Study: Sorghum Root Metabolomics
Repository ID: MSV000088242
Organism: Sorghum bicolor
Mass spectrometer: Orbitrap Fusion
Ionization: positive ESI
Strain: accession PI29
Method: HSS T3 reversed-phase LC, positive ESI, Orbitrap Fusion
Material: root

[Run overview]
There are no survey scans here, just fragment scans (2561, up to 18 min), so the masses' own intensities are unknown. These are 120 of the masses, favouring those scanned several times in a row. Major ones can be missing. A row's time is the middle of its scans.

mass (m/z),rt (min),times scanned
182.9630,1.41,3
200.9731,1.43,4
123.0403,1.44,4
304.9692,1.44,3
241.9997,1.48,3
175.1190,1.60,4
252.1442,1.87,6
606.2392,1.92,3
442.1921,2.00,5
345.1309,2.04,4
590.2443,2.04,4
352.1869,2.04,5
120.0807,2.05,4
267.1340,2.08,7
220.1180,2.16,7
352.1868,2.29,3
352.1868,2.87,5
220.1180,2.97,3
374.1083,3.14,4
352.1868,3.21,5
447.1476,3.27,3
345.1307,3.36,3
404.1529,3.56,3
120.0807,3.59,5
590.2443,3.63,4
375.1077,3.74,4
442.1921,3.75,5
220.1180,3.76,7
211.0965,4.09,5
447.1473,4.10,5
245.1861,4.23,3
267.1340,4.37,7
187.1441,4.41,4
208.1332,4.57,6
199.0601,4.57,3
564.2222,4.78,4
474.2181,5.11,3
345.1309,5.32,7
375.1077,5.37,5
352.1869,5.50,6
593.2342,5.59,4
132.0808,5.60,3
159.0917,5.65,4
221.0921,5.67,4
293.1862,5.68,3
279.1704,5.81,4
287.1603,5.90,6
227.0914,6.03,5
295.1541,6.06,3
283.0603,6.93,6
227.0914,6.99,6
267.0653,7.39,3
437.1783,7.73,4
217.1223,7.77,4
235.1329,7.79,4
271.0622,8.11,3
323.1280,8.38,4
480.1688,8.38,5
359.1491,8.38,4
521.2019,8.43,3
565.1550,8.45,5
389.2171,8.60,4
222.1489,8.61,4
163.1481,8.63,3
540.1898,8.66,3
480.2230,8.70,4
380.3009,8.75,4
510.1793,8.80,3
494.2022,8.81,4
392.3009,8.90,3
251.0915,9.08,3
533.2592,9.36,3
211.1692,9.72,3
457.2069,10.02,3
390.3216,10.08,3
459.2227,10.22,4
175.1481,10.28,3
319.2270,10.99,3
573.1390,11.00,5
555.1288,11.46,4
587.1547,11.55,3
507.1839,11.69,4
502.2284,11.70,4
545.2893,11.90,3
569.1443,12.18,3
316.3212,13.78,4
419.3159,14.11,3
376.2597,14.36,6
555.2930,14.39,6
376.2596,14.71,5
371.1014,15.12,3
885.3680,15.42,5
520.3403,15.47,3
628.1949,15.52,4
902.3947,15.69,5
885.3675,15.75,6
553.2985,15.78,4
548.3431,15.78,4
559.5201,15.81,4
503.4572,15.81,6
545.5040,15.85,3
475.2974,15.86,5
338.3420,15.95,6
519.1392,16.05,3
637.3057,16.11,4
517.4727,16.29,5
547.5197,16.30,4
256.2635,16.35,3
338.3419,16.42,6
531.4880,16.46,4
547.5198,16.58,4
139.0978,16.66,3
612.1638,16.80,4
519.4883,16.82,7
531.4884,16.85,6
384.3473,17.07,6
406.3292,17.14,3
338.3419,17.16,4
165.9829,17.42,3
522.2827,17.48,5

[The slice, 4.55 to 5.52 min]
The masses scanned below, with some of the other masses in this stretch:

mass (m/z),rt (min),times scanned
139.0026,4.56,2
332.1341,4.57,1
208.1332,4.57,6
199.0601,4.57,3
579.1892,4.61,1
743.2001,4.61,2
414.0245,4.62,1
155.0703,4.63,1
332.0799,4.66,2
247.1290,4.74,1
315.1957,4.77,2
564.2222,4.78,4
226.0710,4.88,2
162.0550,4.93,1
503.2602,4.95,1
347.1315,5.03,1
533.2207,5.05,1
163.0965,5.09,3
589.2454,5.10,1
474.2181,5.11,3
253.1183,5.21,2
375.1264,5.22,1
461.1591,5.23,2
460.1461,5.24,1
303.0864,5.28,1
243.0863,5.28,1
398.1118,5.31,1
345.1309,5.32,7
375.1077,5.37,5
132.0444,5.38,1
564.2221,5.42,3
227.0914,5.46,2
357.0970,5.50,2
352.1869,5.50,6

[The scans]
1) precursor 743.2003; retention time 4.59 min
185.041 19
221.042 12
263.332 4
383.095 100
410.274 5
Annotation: Ion formula probably C30H40NaO20+. Confidence 0.90.
Assigned peaks: 185.041 = C6H10NaO5+ | 221.042 = C9H10NaO5+ | 383.095 = C17H19O10+

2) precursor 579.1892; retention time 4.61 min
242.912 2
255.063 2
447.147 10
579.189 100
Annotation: Ion formula probably C22H36NaO16+. Confidence 0.80.
Assigned peaks: 255.063 = C15H11O4+ | 447.147 = C19H27O12+ | 579.189 = C22H36NaO16+ precursor

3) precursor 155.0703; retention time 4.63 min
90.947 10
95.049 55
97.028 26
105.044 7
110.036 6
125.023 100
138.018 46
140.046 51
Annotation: Likely formula C8H10O3 ([M+H]+, ion C8H11O3+). Confidence 1.00. Likely class: Phenols.
Ranked candidates for C8H10O3 [M+H]+: Syringol, COc1cccc(OC)c1O: 0.25 | 2,5-Dimethoxyphenol, COc1ccc(OC)c(O)c1: 0.13 | 2,4-dimethoxycyclohexa-2,4-dien-1-one, COC1=CCC(=O)C(OC)=C1: 0.06 | 3,4-dimethoxycyclohexa-2,5-dien-1-one, COC1=CC(=O)C=CC1OC: 0.06 | something else: 0.50
Assigned peaks: 95.049 = C6H7O+ | 97.028 = C5H5O2+ | 125.023 = C6H5O3+ | 140.046 = C7H8O3+•

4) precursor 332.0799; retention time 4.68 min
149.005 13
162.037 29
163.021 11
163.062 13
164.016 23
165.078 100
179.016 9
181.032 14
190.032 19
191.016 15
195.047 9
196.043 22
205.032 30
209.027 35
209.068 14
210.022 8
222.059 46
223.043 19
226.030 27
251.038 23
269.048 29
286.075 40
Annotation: Likely formula C13H17NO7S ([M+H]+, ion C13H18NO7S+). Confidence 0.93. Likely class: Carboxylic acids and derivatives.
Ranked candidates for C13H17NO7S [M+H]+: COc1cc(CC(N)C(=O)O)cc(SCC(O)C(=O)O)c1O (in silico): 0.12 | COc1c(O)cc(CC(N)C(=O)O)cc1SCC(O)C(=O)O (in silico): 0.06 | something else: 0.82
Assigned peaks: 149.005 = C8H5OS+ | 162.037 = C9H8NS+ | 163.021 = C9H7OS+ | 163.062 = C9H9NO2+• | 164.016 = C8H6NOS+ | 165.078 = C9H11NO2+• | 179.016 = C9H7O2S+ | 181.032 = C9H9O2S+ | 190.032 = C10H8NOS+ | 191.016 = C10H7O2S+ | 195.047 = C10H11O2S+ | 196.043 = C9H10NO2S+ | 205.032 = C11H9O2S+ | 209.027 = C10H9O3S+ | 209.068 = C10H11NO4+• | 210.022 = C9H8NO3S+ | 222.059 = C11H12NO2S+ | 226.030 = C10H10O4S+•

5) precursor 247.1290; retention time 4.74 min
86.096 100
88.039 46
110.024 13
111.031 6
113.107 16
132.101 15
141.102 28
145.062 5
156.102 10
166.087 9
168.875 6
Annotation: [M+H]+ of C10H18N2O5; a weak lead is aspartylleucine, CC(C)CC(NC(=O)C(N)CC(=O)O)C(=O)O or something close to it. Confidence 0.63. Likely class: Carboxylic acids and derivatives.
Assigned peaks: 86.096 = C5H12N+ | 88.039 = C3H6NO2+ | 110.024 = C5H4NO2+ | 113.107 = C6H13N2+ | 132.101 = C6H14NO2+ | 141.102 = C7H13N2O+ | 156.102 = C8H14NO2+

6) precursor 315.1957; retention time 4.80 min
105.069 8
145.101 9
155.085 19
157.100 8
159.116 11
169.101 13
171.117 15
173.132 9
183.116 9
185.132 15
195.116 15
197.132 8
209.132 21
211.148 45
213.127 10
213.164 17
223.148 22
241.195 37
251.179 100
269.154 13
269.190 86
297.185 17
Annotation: Ion formula C20H27O3+; adduct and structure open. Confidence 1.00. Likely class: Prenol lipids.
Assigned peaks: 105.069 = C8H9+ | 145.101 = C11H13+ | 155.085 = C12H11+ | 157.100 = C12H13+ | 159.116 = C12H15+ | 169.101 = C13H13+ | 171.117 = C13H15+ | 173.132 = C13H17+ | 183.116 = C14H15+ | 185.132 = C14H17+ | 195.116 = C15H15+ | 197.132 = C15H17+ | 209.132 = C16H17+ | 211.148 = C16H19+ | 213.127 = C15H17O+ | 213.164 = C16H21+ | 223.148 = C17H19+ | 241.195 = C18H25+ | 251.179 = C19H23+ | 269.190 = C19H25O+ | 297.185 = C20H25O2+

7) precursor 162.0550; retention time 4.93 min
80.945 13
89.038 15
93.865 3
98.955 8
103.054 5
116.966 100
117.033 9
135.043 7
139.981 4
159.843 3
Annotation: Ion formula probably C9H8NO2+. Much of the strong signal is not assigned to this ion.

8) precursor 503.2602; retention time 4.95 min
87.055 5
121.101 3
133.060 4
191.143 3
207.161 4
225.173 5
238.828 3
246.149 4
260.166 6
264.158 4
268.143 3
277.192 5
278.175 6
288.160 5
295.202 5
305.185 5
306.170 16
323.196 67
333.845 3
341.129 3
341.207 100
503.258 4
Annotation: Likely formula C23H38N2O10 ([M+H]+, ion C23H39N2O10+). Confidence 0.91.
Assigned peaks: 87.055 = C3H7N2O+ | 246.149 = C15H20NO2+ | 264.158 = C15H22NO3+ | 278.175 = C16H24NO3+ | 295.202 = C16H27N2O3+ | 305.185 = C17H25N2O3+ | 306.170 = C17H24NO4+ | 323.196 = C17H27N2O4+ | 341.207 = C17H29N2O5+ | 503.258 = C23H39N2O10+ precursor

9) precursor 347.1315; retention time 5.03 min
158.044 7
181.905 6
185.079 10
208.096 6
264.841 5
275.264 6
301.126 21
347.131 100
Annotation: Ion formula probably C13H24NaO9+. A better scan would help confirm this.

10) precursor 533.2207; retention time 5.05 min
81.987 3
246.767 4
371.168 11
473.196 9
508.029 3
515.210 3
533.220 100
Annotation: Ion formula probably C22H38NaO13+.

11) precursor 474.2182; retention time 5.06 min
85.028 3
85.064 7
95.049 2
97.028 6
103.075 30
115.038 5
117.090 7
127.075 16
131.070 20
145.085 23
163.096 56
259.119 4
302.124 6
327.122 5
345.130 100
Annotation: Likely formula C18H32O13 ([M+NH4]+, ion C18H36NO13+). Confidence 0.96.
Assigned peaks: 85.064 = C5H9O+ | 97.028 = C5H5O2+ | 103.075 = C5H11O2+ | 115.038 = C5H7O3+ | 117.090 = C6H13O2+ | 127.075 = C7H11O2+ | 131.070 = C6H11O3+ | 145.085 = C7H13O3+ | 163.096 = C7H15O4+

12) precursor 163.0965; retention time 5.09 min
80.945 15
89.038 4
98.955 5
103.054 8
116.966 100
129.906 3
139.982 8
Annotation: Likely inorganic or metal-containing ion. Confidence 0.80.

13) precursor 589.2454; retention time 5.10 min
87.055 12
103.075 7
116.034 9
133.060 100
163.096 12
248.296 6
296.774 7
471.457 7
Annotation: Ranked ion formulas (unconfirmed): C22H41N2O16+ 0.71. Assuming C22H41N2O16+: peaks explained: 163.096 C7H15O4+, 133.060 C4H9N2O3+, 116.034 C4H6NO3+, 103.075 C5H11O2+, 87.055 C3H7N2O+.

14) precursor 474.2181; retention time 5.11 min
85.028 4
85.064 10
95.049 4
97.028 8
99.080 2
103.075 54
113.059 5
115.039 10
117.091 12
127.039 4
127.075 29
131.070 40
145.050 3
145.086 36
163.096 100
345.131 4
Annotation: Likely formula C18H32O13 ([M+NH4]+, ion C18H36NO13+). Confidence 0.97.
Assigned peaks: 85.028 = C4H5O2+ | 85.064 = C5H9O+ | 97.028 = C5H5O2+ | 103.075 = C5H11O2+ | 113.059 = C6H9O2+ | 115.039 = C5H7O3+ | 117.091 = C6H13O2+ | 127.075 = C7H11O2+ | 131.070 = C6H11O3+ | 145.086 = C7H13O3+ | 163.096 = C7H15O4+

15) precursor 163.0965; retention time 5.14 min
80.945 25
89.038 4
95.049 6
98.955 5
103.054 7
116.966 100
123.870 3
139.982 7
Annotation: Likely inorganic or metal-containing ion. Confidence 0.80.

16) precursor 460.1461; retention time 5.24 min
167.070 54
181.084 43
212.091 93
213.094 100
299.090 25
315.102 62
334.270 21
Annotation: Ion formula probably C19H26NO12+. A better scan would help confirm this.

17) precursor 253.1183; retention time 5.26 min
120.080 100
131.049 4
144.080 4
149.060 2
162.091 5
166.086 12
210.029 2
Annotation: Likely formula C12H16N2O4 ([M+H]+, ion C12H17N2O4+). A better scan would help confirm this. Confidence 0.84.
Assigned peaks: 120.080 = C8H10N+ | 162.091 = C10H12NO+ | 166.086 = C9H12NO2+

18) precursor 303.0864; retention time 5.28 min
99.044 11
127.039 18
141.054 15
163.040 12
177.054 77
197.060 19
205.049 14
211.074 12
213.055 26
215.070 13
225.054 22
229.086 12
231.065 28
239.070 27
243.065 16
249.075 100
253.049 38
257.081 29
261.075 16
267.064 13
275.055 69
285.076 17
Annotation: Likely formula C16H14O6 ([M+H]+, ion C16H15O6+). Confidence 0.96.
Assigned peaks: 99.044 = C5H7O2+ | 127.039 = C6H7O3+ | 141.054 = C7H9O3+ | 177.054 = C10H9O3+ | 197.060 = C13H9O2+ | 205.049 = C11H9O4+ | 211.074 = C14H11O2+ | 213.055 = C13H9O3+ | 215.070 = C13H11O3+ | 225.054 = C14H9O3+ | 229.086 = C14H13O3+ | 231.065 = C13H11O4+ | 239.070 = C15H11O3+ | 243.065 = C14H11O4+ | 249.075 = C13H13O5+ | 253.049 = C15H9O4+ | 261.075 = C14H13O5+ | 267.064 = C16H11O4+ | 275.055 = C14H11O6+

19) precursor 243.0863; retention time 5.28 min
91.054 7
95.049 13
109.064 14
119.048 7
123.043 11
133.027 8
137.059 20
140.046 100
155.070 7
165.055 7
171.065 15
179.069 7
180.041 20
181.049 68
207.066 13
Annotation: Tentatively 2,3-dihydroxy-1-(4-hydroxy-3,5-dimethoxyphenyl)propan-1-one, COc1cc(C(=O)C(O)CO)cc(OC)c1O (C11H14O6, [M+H]+). Confidence 0.51. Likely class: Organooxygen compounds.
Ranked candidates for C11H14O6 [M+H]+: 2,3-dihydroxy-1-(4-hydroxy-3,5-dimethoxyphenyl)propan-1-one, COc1cc(C(=O)C(O)CO)cc(OC)c1O: 0.51 | 3,3-dihydroxy-1-(4-hydroxy-3,5-dimethoxyphenyl)propan-1-one, COc1cc(C(=O)CC(O)O)cc(OC)c1O: 0.06 | syringylglycerol, COc1cc(C(=O)OCCO)cc(OC)c1O: 0.03 | something else: 0.40
Assigned peaks: 91.054 = C7H7+ | 95.049 = C6H7O+ | 109.064 = C7H9O+ | 119.048 = C8H7O+ | 123.043 = C7H7O2+ | 133.027 = C8H5O2+ | 137.059 = C8H9O2+ | 140.046 = C7H8O3+• | 155.070 = C8H11O3+ | 171.065 = C8H11O4+ | 179.069 = C10H11O3+ | 180.041 = C9H8O4+• | 181.049 = C9H9O4+

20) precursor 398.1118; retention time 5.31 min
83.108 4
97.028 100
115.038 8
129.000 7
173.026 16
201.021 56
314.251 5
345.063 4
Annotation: Ion formula probably C14H24NO10S+. Confidence 0.53.
Assigned peaks: 97.028 = C5H5O2+ | 115.038 = C5H7O3+ | 129.000 = C5H5O2S+ | 173.026 = C7H9O3S+ | 201.021 = C8H9O4S+ | 345.063 = C14H17O8S+

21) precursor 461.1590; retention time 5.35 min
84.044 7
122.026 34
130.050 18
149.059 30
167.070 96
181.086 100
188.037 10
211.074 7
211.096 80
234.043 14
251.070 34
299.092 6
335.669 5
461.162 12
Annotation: Likely formula C19H28N2O9S ([M+H]+, ion C19H29N2O9S+). Confidence 0.98. Likely class: Carboxylic acids and derivatives.
Ranked candidates for C19H28N2O9S [M+H]+: COc1cc(C(CCO)SCC(NC(=O)CCC(N)C(=O)O)C(=O)O)cc(OC)c1O (in silico): 0.16 | something else: 0.84
Assigned peaks: 84.044 = C4H6NO+ | 122.026 = C3H8NO2S+ | 130.050 = C5H8NO3+ | 149.059 = C9H9O2+ | 167.070 = C9H11O3+ | 181.086 = C10H13O3+ | 188.037 = C7H10NO3S+ | 211.096 = C11H15O4+ | 234.043 = C8H12NO5S+ | 461.162 = C19H29N2O9S+ precursor

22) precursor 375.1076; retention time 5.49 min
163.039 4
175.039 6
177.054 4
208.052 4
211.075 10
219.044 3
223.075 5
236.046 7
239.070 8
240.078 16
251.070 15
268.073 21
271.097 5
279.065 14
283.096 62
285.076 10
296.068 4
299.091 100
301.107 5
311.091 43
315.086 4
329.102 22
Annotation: Likely formula C19H18O8 ([M+H]+, ion C19H19O8+).

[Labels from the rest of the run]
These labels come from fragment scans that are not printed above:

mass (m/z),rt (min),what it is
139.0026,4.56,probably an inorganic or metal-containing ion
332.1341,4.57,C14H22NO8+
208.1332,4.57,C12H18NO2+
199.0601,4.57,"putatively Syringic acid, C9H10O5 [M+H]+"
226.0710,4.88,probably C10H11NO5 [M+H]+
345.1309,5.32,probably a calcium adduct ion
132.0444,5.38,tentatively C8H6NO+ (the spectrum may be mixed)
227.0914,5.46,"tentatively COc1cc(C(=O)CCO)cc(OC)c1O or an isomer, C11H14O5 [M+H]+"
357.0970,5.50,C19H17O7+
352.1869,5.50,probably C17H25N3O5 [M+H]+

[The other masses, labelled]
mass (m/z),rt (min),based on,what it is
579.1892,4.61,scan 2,tentatively C22H36NaO16+
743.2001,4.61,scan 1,tentatively C30H40NaO20+
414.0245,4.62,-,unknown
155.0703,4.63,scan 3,probably C8H10O3 [M+H]+
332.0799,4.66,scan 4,probably C13H17NO7S [M+H]+
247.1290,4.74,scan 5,"tentatively aspartylleucine or an isomer, C10H18N2O5 [M+H]+"
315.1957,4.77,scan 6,C20H27O3+
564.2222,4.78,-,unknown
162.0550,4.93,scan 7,tentatively C9H8NO2+ (the spectrum may be mixed)
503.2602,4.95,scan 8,probably C23H38N2O10 [M+H]+
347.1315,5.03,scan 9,tentatively C13H24NaO9+
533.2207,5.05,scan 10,tentatively C22H38NaO13+
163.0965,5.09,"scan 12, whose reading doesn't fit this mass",unknown
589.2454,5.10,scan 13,unknown
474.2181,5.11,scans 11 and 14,probably C18H32O13 [M+NH4]+
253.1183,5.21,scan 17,probably C12H16N2O4 [M+H]+
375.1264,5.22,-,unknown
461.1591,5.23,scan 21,probably C19H28N2O9S [M+H]+
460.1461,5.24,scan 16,tentatively C19H26NO12+
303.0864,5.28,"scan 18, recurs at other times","probably C16H14O6 [M+H]+ (perhaps background, or a peak's tail)"
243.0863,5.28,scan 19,"tentatively 2,3-dihydroxy-1-(4-hydroxy-3,5-dimethoxyphenyl)propan-1-one, C11H14O6 [M+H]+"
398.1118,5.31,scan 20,tentatively C14H24NO10S+
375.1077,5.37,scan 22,probably C19H18O8 [M+H]+
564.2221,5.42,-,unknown